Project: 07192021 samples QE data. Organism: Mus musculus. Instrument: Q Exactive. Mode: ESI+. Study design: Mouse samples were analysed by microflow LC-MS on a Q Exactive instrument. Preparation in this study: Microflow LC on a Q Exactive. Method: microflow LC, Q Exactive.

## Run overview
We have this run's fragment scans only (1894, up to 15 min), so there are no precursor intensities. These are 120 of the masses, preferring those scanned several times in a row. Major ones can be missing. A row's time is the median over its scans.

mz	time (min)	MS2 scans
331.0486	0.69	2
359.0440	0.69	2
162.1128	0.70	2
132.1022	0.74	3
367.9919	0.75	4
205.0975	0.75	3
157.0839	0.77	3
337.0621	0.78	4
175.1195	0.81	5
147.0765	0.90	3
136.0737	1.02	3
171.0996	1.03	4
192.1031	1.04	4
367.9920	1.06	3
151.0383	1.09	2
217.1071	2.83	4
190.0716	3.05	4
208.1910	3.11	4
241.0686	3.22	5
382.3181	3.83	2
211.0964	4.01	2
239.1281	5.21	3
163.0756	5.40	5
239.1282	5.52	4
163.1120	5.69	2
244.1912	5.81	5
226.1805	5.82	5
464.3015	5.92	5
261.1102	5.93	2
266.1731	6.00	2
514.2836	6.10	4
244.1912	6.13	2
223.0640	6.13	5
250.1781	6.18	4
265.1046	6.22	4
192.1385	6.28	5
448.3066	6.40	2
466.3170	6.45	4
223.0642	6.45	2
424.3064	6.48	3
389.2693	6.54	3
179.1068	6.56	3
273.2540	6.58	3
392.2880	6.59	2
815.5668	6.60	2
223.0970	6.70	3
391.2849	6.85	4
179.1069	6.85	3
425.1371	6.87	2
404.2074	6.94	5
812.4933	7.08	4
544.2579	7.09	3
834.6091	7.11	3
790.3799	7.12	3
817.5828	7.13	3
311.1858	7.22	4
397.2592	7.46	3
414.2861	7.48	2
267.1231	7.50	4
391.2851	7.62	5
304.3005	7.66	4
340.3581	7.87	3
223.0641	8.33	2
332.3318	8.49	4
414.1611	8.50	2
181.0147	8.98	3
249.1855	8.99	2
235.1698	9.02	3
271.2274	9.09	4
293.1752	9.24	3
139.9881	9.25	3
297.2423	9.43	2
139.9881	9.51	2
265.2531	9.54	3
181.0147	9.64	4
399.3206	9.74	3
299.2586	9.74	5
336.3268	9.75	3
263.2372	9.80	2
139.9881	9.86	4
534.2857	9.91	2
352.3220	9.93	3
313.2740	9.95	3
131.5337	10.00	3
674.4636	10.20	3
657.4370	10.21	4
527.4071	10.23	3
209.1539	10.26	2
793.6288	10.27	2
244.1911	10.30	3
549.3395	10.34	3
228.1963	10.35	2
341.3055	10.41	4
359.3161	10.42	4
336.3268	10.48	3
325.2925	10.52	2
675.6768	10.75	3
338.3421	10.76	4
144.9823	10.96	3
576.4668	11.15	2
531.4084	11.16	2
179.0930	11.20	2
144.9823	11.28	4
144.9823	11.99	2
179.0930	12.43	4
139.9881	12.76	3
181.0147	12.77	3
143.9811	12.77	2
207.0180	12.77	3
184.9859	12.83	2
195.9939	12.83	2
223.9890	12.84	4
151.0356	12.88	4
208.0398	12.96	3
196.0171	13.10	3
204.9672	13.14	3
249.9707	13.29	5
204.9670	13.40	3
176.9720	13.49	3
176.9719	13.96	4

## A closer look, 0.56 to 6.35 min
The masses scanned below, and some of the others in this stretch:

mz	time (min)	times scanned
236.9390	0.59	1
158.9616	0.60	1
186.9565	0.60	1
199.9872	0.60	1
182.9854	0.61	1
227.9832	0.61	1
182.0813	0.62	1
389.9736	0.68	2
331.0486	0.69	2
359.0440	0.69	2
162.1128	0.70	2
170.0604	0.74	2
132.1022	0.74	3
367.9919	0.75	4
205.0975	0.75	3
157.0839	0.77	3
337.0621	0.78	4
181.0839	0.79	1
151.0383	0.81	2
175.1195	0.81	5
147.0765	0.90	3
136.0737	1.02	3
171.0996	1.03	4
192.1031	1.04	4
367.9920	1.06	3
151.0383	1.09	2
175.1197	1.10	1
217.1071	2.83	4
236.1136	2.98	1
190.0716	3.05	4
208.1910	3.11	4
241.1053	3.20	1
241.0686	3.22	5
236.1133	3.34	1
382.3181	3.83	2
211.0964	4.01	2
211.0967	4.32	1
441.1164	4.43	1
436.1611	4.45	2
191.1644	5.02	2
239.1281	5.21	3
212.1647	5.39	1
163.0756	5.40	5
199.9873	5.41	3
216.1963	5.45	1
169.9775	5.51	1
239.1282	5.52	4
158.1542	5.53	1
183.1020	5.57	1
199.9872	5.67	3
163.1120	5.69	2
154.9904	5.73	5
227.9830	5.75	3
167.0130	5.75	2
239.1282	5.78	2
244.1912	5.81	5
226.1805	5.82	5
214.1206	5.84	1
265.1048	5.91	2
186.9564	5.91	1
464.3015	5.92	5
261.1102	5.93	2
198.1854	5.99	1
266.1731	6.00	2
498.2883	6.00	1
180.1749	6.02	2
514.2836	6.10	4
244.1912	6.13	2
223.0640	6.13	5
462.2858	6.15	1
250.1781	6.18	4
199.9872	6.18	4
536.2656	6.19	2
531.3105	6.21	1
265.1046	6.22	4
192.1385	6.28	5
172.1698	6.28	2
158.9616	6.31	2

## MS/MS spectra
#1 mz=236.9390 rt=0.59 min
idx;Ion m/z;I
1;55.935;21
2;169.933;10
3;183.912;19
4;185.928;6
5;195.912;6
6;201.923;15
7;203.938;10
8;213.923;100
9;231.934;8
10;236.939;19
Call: Reads as inorganic or metal-containing ion. Estimated probability 0.80.

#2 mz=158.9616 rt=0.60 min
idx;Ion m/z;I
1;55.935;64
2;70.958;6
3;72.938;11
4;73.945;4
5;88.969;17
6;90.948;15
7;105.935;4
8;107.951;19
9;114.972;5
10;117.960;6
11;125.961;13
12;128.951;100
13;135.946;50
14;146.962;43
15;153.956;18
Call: Reads as salt cluster ion. Estimated probability 0.80.

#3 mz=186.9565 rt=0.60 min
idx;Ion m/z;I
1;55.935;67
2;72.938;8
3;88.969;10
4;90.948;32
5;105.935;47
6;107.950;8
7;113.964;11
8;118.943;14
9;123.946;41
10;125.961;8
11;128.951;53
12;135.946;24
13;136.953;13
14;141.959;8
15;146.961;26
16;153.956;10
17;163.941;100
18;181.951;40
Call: Reads as inorganic or metal-containing ion. Estimated probability 0.80.

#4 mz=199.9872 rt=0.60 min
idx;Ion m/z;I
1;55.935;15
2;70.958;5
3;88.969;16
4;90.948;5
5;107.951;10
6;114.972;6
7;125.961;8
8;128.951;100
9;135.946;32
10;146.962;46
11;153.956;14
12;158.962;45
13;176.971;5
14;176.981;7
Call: Reads as inorganic or metal-containing ion. Estimated probability 0.80.

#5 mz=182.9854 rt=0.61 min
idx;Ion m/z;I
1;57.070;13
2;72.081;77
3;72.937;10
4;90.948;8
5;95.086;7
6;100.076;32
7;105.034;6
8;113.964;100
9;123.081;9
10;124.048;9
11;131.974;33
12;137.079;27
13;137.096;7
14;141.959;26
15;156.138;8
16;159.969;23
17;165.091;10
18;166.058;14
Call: Reads as iron adduct ion (FeC5H7N2O2+). Estimated probability 0.82.

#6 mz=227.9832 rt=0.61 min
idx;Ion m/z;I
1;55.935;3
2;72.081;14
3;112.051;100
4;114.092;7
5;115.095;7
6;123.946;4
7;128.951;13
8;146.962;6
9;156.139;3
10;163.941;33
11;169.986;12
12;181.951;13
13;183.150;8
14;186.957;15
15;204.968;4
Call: Reads as inorganic or metal-containing ion. Estimated probability 0.80.

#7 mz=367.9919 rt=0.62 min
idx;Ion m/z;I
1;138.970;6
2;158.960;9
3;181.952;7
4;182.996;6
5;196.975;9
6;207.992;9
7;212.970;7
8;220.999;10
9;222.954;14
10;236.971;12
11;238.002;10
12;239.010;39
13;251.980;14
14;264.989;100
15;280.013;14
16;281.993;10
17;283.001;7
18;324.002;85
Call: Reads as metal adduct ion. Estimated probability 0.78.

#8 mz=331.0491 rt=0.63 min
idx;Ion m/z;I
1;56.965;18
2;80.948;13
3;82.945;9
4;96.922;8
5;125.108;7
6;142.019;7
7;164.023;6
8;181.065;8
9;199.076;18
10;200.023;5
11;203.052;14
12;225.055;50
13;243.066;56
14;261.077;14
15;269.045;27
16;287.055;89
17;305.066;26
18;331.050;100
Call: Reads as calcium adduct ion (CaC15H15O6+). Estimated probability 0.77.

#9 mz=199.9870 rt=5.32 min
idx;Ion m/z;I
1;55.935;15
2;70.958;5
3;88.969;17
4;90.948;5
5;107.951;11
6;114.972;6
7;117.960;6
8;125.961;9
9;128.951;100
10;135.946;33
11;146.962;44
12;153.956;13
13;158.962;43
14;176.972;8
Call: Reads as inorganic or metal-containing ion. Estimated probability 0.80.

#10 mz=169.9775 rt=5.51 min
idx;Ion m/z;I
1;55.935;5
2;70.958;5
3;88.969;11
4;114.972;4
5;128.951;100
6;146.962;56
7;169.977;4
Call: Reads as inorganic or metal-containing ion. Estimated probability 0.80.

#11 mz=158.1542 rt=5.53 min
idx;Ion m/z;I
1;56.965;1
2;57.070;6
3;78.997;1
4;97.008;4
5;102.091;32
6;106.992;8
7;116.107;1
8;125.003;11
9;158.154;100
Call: Likely formula C9H19NO ([M+H]+, ion C9H20NO+). Estimated probability 0.83.
Annotated peaks: 158.154 precursor; 102.091 C5H12NO+ loss of C4H8; 57.070 C4H9+

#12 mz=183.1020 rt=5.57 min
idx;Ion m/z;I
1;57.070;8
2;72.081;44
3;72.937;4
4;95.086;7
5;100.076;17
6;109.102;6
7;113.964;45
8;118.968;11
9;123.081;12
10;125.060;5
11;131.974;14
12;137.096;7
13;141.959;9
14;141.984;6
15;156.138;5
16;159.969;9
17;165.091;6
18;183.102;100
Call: Likely formula C10H14O3 ([M+H]+, ion C10H15O3+). Much of the strong signal is not assigned to this ion.

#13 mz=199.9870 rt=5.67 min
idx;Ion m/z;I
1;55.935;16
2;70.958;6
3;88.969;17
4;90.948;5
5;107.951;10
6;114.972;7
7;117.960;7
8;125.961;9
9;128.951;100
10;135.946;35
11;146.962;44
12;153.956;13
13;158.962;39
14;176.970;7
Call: Reads as inorganic or metal-containing ion. Estimated probability 0.80.

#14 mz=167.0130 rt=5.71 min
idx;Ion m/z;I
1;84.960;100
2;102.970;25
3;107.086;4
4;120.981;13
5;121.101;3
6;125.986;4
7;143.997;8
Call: Reads as inorganic or metal-containing ion. Estimated probability 0.80.

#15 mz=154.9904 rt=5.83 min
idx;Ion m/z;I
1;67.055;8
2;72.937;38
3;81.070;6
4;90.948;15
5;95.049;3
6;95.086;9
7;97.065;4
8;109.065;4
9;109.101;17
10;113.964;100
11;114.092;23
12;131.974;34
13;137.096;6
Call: Reads as iron adduct ion (FeC4H7N2O+). Estimated probability 0.96.

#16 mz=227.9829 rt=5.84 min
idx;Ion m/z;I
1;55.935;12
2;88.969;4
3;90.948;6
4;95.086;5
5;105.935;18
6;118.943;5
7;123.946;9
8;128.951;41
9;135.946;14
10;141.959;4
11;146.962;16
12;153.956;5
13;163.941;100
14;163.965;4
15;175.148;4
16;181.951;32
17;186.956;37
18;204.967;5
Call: Reads as inorganic or metal-containing ion. Estimated probability 0.80.

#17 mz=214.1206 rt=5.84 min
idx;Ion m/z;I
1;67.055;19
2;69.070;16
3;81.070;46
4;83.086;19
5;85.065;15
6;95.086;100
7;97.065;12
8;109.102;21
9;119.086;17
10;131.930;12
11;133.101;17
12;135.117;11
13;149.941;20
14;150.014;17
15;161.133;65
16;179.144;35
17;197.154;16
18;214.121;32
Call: Likely DEET, CCN(CC)C(=O)c1cccc(C)c1 (C12H17NO, [M+Na]+). Estimated probability 0.86. Likely class: Benzene and substituted derivatives. Another ion of the same compound would help confirm this.
Annotated peaks: 214.121 precursor; 161.133 C12H17+ loss of NNaO; 135.117 C10H15+ loss of C2H2NNaO; 133.101 C10H13+ loss of C2H4NNaO; 119.086 C9H11+ loss of C3H6NNaO; 109.102 C8H13+; 97.065 C6H9O+; 95.086 C7H11+; 85.065 C5H9O+; 83.086 C6H11+; 81.070 C6H9+; 69.070 C5H9+; 67.055 C5H7+

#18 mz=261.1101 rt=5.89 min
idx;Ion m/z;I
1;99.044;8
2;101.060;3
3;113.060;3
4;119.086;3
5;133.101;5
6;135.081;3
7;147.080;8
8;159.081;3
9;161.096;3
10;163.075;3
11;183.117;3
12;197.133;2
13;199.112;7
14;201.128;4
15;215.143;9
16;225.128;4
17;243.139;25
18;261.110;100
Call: Composition C13H18NaO4+; not identified further. Another ion of the same compound would help confirm this.

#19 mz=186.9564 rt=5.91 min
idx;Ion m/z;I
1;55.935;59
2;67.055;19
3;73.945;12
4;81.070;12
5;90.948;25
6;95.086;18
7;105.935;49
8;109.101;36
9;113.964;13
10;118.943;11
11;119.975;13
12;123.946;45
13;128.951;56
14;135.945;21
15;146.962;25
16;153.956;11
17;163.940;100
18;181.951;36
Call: Reads as inorganic or metal-containing ion. Estimated probability 0.80.

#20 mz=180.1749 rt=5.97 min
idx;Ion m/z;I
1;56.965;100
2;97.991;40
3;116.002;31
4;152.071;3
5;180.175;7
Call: Composition C12H22N+; not identified further. Possibly formed in the source. Much of the strong signal is not assigned to this ion.

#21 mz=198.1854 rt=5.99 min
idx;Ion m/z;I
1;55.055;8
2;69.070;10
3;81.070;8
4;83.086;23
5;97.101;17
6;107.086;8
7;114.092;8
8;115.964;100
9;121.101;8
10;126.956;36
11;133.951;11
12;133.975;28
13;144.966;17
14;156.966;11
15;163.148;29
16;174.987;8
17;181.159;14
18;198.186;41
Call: Best ion formula, uncertain: C12H24NO+. Much of the strong signal is not assigned to this ion.

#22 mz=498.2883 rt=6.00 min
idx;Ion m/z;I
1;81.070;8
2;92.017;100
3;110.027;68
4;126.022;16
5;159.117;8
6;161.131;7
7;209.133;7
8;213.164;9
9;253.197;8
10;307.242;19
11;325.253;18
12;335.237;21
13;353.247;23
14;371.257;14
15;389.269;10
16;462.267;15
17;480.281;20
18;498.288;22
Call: Best ion formula, uncertain: C26H44NO6S+. Estimated probability 0.88.
Annotated peaks: 498.288 precursor; 462.267 C26H40NO4S+ loss of 2 H2O; 389.269 C24H37O4+; 353.247 C24H33O2+; 335.237 C24H31O+; 325.253 C23H33O+; 307.242 C23H31+; 213.164 C16H21+; 209.133 C16H17+; 159.117 C12H15+; 126.022 C2H8NO3S+; 110.027 C2H8NO2S+; 92.017 C2H6NOS+; 81.070 C6H9+

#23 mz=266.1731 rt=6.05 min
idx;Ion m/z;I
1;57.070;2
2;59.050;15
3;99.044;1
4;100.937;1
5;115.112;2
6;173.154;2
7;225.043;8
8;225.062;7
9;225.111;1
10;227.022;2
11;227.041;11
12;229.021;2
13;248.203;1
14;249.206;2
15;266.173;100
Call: Composition C13H25NNaO3+; not identified further. Another ion of the same compound would help confirm this.

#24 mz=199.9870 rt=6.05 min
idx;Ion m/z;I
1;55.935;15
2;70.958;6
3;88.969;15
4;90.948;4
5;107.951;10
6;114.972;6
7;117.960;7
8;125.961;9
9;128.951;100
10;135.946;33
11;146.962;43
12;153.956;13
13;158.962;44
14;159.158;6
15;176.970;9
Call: Reads as inorganic or metal-containing ion. Estimated probability 0.80.

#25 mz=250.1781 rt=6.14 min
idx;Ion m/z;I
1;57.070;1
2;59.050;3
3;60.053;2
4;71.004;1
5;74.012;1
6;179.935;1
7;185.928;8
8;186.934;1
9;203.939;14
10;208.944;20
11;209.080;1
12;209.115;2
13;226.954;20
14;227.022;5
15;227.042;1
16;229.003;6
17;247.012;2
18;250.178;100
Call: Composition C13H25NNaO2+; not identified further. Another ion of the same compound would help confirm this.

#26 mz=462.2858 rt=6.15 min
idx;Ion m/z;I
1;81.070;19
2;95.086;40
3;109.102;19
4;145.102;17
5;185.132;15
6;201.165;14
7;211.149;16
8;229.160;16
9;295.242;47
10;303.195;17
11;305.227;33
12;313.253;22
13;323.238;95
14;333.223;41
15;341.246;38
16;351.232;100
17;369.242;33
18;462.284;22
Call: Composition C26H40NO6+; not identified further. Estimated probability 0.97.
Annotated peaks: 462.284 precursor; 369.242 C24H33O3+ loss of C2H7NO3; 351.232 C24H31O2+; 333.223 C24H29O+; 323.238 C23H31O+; 313.253 C22H33O+; 305.227 C23H29+; 303.195 C19H27O3+; 295.242 C22H31+; 229.160 C16H21O+; 211.149 C16H19+; 201.165 C15H21+; 185.132 C14H17+; 145.102 C11H13+; 109.102 C8H13+; 95.086 C7H11+; 81.070 C6H9+

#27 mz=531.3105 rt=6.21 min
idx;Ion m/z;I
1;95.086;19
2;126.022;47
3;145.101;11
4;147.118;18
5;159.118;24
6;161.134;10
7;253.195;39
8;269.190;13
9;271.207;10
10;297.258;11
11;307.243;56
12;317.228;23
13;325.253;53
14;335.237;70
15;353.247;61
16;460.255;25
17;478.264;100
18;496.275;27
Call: [M+NH4]+ of C26H43NO7S; best candidate, uncertain: CC(C=CC(=O)NCCS(=O)(=O)O)C1CCC2C3C(O)C(O)C4CC(O)CCC4(C)C3CCC12C. Estimated probability 0.59. Likely class: Steroids and steroid derivatives.
Annotated peaks: 478.264 C26H40NO5S+ loss of 2 H2O + NH3; 325.253 C23H33O+; 307.243 C23H31+; 297.258 C22H33+; 271.207 C19H27O+; 269.190 C19H25O+; 253.195 C19H25+; 159.118 C12H15+; 147.118 C11H15+; 145.101 C11H13+; 126.022 C2H8NO3S+; 95.086 C7H11+
Chance of each structure for C26H43NO7S [M+NH4]+: CC(C=CC(=O)NCCS(=O)(=O)O)C1CCC2C3C(O)C(O)C4CC(O)CCC4(C)C3CCC12C: 0.59; not listed: 0.41

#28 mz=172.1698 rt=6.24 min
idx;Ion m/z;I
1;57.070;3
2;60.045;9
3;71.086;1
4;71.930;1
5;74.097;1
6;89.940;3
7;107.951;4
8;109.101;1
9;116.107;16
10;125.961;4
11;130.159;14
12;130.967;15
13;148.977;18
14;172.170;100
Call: Composition C10H22NO+; not identified further.

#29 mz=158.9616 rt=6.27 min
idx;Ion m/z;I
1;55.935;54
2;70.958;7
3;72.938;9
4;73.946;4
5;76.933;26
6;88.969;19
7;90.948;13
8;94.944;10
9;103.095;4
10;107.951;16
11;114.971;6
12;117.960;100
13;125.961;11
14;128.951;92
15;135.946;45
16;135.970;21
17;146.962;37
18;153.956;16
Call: Reads as salt cluster ion. Estimated probability 0.80.

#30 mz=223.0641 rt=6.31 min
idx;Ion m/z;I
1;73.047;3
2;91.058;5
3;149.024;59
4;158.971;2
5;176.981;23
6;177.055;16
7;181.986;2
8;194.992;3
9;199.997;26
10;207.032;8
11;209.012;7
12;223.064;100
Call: Reads as inorganic or metal-containing ion. This scan alone may not settle the call. Estimated probability 0.78.

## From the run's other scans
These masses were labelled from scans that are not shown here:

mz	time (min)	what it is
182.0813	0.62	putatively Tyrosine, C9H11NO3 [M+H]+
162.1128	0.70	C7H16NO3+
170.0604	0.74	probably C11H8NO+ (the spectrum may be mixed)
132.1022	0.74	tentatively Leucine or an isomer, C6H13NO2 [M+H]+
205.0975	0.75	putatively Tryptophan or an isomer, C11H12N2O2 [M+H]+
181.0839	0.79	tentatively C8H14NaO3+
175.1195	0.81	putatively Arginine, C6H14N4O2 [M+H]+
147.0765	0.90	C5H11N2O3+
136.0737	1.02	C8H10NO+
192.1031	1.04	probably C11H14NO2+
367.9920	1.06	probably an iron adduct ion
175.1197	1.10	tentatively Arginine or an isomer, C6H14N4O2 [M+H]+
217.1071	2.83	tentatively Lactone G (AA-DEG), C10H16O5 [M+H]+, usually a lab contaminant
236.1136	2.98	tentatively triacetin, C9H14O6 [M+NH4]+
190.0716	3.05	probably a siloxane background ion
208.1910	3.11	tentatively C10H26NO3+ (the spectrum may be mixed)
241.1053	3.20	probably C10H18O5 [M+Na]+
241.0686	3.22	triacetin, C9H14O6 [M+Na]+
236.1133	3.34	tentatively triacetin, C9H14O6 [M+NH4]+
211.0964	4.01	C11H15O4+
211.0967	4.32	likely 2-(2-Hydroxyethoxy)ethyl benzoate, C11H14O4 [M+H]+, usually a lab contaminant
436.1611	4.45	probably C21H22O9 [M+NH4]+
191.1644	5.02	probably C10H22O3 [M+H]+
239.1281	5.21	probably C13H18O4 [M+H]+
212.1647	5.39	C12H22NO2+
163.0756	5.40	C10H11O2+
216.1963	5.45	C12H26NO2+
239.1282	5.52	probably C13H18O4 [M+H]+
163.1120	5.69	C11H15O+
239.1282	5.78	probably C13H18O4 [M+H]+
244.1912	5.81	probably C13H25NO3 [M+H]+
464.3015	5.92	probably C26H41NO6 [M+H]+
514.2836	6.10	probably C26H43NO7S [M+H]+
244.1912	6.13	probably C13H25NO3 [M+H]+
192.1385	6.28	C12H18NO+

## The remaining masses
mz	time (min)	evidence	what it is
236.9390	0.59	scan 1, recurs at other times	probably an inorganic or metal-containing ion (perhaps background, or a peak's tail)
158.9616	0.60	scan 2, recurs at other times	probably a salt cluster ion (perhaps background, or a peak's tail)
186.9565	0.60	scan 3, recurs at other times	probably an inorganic or metal-containing ion (perhaps background, or a peak's tail)
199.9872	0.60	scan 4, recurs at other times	probably an inorganic or metal-containing ion (perhaps background, or a peak's tail)
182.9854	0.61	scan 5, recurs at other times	probably an iron adduct ion (perhaps background, or a peak's tail)
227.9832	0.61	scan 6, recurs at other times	probably an inorganic or metal-containing ion (perhaps background, or a peak's tail)
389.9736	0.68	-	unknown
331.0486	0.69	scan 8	probably a calcium adduct ion
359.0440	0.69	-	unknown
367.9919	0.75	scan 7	probably a metal adduct ion
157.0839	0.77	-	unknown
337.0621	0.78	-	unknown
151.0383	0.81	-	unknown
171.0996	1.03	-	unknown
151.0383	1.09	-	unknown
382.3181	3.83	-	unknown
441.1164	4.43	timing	probably [M+Na]+ of the molecule that gives 436.1611 (C21H22O9)
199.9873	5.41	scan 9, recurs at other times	probably an inorganic or metal-containing ion (perhaps background, or a peak's tail)
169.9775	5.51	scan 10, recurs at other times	probably an inorganic or metal-containing ion (perhaps background, or a peak's tail)
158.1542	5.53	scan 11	probably C9H19NO [M+H]+
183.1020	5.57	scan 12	probably C10H14O3 [M+H]+ (the spectrum may be mixed)
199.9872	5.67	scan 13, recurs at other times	probably an inorganic or metal-containing ion (perhaps background, or a peak's tail)
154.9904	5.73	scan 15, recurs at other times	probably an iron adduct ion (perhaps background, or a peak's tail)
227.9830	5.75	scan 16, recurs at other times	probably an inorganic or metal-containing ion (perhaps background, or a peak's tail)
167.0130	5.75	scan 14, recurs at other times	probably an inorganic or metal-containing ion (perhaps background, or a peak's tail)
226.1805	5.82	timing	probably [M+H-H2O]+ of the molecule that gives 244.1912 (C13H25NO3)
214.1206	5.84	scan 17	likely DEET, C12H17NO [M+Na]+
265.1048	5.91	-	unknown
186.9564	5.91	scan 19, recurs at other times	probably an inorganic or metal-containing ion (perhaps background, or a peak's tail)
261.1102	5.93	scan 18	probably C13H18NaO4+
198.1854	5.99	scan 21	tentatively C12H24NO+ (the spectrum may be mixed)
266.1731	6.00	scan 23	probably C13H25NNaO3+
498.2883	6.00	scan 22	tentatively C26H44NO6S+
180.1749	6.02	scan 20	probably C12H22N+ (the spectrum may be mixed)
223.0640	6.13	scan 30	probably an inorganic or metal-containing ion
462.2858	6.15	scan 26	C26H40NO6+
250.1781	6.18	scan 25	probably C13H25NNaO2+
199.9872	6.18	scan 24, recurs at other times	probably an inorganic or metal-containing ion (perhaps background, or a peak's tail)
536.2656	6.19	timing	probably [M+Na]+ of the molecule that gives 531.3105 (C26H43NO7S)
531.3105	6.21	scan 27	tentatively CC(C=CC(=O)NCCS(=O)(=O)O)C1CCC2C3C(O)C(O)C4CC(O)CCC4(C)C3CCC12C, C26H43NO7S [M+NH4]+
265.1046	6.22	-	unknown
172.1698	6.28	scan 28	probably C10H22NO+
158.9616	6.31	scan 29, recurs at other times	probably a salt cluster ion (perhaps background, or a peak's tail)

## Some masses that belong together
- At 4.45 min, 2 masses probably come from one molecule, C21H22O9: 436.1611 [M+NH4]+ and 441.1164 [M+Na]+.
- At 5.81 min, 2 masses probably come from one molecule, C13H25NO3: 244.1912 [M+H]+ and 226.1805 [M+H-H2O]+.
- At 6.21 min, 2 masses probably come from one molecule, tentatively CC(C=CC(=O)NCCS(=O)(=O)O)C1CCC2C3C(O)C(O)C4CC(O)CCC4(C)C3CCC12C (C26H43NO7S): 531.3105 [M+NH4]+ and 536.2656 [M+Na]+.